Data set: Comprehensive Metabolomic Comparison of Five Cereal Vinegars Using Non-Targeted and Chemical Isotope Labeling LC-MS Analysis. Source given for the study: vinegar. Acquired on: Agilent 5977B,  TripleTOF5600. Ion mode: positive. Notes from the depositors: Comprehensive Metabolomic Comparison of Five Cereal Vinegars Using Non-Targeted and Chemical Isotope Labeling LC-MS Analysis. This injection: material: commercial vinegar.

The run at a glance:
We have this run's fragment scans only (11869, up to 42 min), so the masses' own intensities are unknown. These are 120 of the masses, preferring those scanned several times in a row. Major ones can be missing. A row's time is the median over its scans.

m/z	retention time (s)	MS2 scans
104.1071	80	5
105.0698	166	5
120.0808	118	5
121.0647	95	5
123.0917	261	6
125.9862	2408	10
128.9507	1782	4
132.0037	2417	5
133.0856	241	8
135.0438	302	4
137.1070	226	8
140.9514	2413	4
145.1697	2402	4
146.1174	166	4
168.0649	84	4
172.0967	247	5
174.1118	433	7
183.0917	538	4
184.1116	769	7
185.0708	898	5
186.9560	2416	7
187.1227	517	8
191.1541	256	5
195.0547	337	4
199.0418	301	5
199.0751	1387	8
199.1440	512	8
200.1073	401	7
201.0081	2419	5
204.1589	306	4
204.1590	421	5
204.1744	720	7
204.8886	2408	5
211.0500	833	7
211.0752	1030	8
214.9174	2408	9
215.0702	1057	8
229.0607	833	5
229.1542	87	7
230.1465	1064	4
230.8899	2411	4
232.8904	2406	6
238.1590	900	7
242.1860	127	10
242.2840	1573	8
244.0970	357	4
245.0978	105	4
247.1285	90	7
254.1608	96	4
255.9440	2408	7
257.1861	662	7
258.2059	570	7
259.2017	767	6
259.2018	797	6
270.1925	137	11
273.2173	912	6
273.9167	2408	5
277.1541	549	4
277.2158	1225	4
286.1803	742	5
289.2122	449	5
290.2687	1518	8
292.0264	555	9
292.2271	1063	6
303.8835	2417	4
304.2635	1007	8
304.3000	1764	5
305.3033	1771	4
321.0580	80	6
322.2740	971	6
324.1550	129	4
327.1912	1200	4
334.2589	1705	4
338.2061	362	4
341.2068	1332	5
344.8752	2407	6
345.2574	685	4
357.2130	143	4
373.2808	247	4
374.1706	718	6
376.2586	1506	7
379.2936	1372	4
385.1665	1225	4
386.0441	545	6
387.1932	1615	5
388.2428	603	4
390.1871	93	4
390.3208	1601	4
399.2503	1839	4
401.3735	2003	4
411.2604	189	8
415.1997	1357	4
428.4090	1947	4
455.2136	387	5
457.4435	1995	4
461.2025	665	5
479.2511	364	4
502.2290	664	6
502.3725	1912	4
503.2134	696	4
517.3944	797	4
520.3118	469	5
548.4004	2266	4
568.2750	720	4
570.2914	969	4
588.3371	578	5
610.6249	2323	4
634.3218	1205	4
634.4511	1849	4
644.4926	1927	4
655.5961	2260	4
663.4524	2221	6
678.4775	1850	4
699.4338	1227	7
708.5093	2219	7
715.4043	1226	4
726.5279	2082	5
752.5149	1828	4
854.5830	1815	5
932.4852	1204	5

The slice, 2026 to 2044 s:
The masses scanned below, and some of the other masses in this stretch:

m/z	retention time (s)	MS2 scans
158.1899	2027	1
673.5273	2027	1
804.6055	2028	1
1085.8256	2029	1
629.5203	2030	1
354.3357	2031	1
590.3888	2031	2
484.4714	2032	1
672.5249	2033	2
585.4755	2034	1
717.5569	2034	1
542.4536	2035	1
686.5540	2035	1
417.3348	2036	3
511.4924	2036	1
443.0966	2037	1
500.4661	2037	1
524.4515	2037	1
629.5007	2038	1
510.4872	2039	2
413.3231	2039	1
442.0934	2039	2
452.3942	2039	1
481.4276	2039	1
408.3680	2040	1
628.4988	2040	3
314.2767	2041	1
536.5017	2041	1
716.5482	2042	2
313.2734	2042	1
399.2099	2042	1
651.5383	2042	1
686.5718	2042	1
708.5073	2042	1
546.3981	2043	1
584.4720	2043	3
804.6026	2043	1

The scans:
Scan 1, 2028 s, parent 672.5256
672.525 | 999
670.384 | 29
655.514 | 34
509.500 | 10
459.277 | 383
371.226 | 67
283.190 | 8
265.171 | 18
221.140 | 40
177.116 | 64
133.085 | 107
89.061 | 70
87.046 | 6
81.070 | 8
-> C34H74NO11+; most likely C34H70O11 as [M+NH4]+. No structure assigned. (p = 0.79).
Fragment ions: m/z 89.061 C4H9O2+ | m/z 221.140 C10H21O5+ | m/z 371.226 C16H35O9+ | m/z 459.277 C20H43O11+ | m/z 672.525 precursor
Chance of each structure for C34H70O11 [M+NH4]+: CCCCCCCCCCCCCCOCCOCCOCCOCCOCCOCCOCCOCCOCCOCCO (0.35) | CCCCCCCCCCCCC(C)OCCOCCOCCOCCOCCOCCOCCOCCOCCOCCO (in silico) (0.05) | none of these (0.60)

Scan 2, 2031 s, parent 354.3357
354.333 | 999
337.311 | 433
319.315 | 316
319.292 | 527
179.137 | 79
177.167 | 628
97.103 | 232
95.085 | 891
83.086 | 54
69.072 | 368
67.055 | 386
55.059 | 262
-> Mass differences fit NH3 to 337.311. By mass alone: 83.086 C6H11+, 67.055 C5H7+.

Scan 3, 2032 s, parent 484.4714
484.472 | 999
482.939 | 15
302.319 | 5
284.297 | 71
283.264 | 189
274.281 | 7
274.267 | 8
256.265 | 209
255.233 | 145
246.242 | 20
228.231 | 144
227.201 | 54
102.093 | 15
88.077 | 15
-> Best ion formula, uncertain: C30H62NO3+. (p = 0.75).
Fragment ions: m/z 88.077 C4H10NO+ | m/z 227.201 C14H27O2+ | m/z 228.231 C14H30NO+ | m/z 246.242 C14H32NO2+ | m/z 255.233 C16H31O2+ | m/z 256.265 C16H34NO+ | m/z 283.264 C18H35O2+ | m/z 284.297 C18H38NO+ | m/z 484.472 precursor

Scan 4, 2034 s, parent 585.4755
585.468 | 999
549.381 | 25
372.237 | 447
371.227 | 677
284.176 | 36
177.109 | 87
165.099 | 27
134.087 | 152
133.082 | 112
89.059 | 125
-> C30H66NO9+; most likely C30H62O9 as [M+NH4]+. No structure assigned. What was isolated is the M+1 isotope of that ion. (p = 0.76)

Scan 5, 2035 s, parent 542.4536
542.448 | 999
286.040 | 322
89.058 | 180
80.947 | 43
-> Best ion formula, uncertain: C28H62NO8+. What was isolated is the M+2 isotope of that ion.

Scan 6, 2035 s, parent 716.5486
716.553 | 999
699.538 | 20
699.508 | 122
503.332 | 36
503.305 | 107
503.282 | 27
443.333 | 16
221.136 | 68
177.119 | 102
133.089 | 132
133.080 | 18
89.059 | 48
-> Best ion formula, uncertain: C36H78NO12+. A better scan would help confirm this.

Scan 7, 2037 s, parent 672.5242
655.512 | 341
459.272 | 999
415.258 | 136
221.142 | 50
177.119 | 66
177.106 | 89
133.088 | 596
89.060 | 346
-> Best ion formula, uncertain: C34H74NO11+. A better scan would help confirm this.

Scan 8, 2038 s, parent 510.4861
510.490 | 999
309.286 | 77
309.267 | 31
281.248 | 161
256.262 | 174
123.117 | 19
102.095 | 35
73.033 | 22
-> Ion formula C32H64NO3+; adduct and structure open. A better scan would help confirm this. (p = 0.90).
Fragment ions: m/z 123.117 C9H15+ | m/z 256.262 C16H34NO+ | m/z 281.248 C18H33O2+ | m/z 510.490 precursor

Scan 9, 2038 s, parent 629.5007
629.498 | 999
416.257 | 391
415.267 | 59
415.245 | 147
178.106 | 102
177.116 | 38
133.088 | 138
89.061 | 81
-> Best ion formula, uncertain: C32H70NO10+. What was isolated is the M+1 isotope of that ion.

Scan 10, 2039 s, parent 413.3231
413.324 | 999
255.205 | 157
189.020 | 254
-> Best ion formula, uncertain: C22H46NaO5+. This ion alone may not settle the call.

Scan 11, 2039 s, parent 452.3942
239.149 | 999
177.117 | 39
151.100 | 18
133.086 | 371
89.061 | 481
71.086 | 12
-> [M+NH4]+ of C24H50O6; probably CCCCCCCCCCCCCCOCCOCCOCCOCCOCCO or a near isomer. (p = 0.75).
Fragment ions: m/z 239.149 C10H23O6+

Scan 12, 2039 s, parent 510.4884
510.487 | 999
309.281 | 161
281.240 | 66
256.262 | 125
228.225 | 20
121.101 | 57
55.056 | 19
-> Tentatively the lipid Cer 32:1;O2 (C32H63NO3, [M+H]+). (p = 0.52).
Fragment ions: m/z 121.101 C9H13+ | m/z 256.262 C16H34NO+ | m/z 309.281 C20H37O2+ | m/z 510.487 precursor

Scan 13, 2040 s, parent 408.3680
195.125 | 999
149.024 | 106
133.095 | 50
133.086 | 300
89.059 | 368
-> C22H50NO5+; most likely C22H46O5 as [M+NH4]+. No structure assigned.

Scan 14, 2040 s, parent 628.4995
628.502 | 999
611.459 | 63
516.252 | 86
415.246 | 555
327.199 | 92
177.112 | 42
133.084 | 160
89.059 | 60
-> Best ion formula, uncertain: C32H70NO10+. A better scan would help confirm this.

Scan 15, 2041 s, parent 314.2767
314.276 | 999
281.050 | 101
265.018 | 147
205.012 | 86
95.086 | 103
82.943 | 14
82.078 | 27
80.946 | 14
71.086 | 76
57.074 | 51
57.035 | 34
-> By mass alone: 95.086 C7H11+, 71.086 C5H11+.

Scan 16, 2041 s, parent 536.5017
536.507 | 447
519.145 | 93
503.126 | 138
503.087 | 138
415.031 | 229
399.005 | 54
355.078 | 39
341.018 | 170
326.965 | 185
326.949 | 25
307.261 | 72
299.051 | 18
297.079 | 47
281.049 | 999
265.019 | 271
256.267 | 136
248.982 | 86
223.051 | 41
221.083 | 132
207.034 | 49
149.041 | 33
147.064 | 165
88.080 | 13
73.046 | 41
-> Reads as siloxane background ion. (p = 0.95)

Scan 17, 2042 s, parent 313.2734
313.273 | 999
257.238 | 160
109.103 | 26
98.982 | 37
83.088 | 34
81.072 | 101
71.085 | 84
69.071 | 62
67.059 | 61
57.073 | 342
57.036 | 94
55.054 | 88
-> Ion formula C19H37O3+; adduct and structure open. A better scan would help confirm this.

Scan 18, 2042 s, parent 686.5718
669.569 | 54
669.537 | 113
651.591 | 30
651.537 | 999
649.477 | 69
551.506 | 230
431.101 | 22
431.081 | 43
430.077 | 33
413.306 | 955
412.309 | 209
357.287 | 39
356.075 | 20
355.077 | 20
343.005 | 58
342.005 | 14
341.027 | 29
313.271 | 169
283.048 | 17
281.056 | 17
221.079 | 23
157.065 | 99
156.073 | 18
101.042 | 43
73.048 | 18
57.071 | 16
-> The ion is best explained as C43H76NO5+.
Fragment ions: m/z 157.065 C11H9O+ | m/z 412.309 C23H42NO5+ | m/z 413.306 C27H41O3+ | m/z 651.537 C43H71O4+ (H2O + NH3 lost)

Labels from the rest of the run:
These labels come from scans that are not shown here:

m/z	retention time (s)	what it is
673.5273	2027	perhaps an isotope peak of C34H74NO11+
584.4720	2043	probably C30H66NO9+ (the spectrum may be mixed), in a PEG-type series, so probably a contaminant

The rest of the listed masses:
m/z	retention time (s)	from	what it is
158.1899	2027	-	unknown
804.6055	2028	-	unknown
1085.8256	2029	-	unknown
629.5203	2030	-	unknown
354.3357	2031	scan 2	unknown
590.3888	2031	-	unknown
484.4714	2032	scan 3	tentatively C30H62NO3+
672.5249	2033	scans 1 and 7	probably C34H70O11 [M+NH4]+, in a PEG-type series, so probably a contaminant
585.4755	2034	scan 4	perhaps an isotope peak of C30H66NO9+
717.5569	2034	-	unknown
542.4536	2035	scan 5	perhaps an isotope peak of C28H62NO8+
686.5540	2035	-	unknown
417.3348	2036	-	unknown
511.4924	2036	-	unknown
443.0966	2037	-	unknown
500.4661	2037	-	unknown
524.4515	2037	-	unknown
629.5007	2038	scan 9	perhaps an isotope peak of C32H70NO10+
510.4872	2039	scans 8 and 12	tentatively Cer 32:1;O2, C32H63NO3 [M+H]+
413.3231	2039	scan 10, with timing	probably [M+Na]+ of the molecule that gives 408.3680 (C22H46O5)
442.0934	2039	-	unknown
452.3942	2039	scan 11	likely CCCCCCCCCCCCCCOCCOCCOCCOCCOCCO or an isomer, C24H50O6 [M+NH4]+, usually a lab contaminant
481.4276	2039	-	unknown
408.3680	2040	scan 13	probably C22H46O5 [M+NH4]+
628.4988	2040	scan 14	tentatively C32H70NO10+, in a PEG-type series, so probably a contaminant
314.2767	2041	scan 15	unknown
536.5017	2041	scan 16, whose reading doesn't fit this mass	unknown
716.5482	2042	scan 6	tentatively C36H78NO12+, in a PEG-type series, so probably a contaminant
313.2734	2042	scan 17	probably C19H37O3+
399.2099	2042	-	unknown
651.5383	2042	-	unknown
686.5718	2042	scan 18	C43H76NO5+
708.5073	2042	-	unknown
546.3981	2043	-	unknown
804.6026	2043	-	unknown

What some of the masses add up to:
- At 2040 s, 2 masses probably come from one molecule, C22H46O5: 408.3680 [M+NH4]+ and 413.3231 [M+Na]+.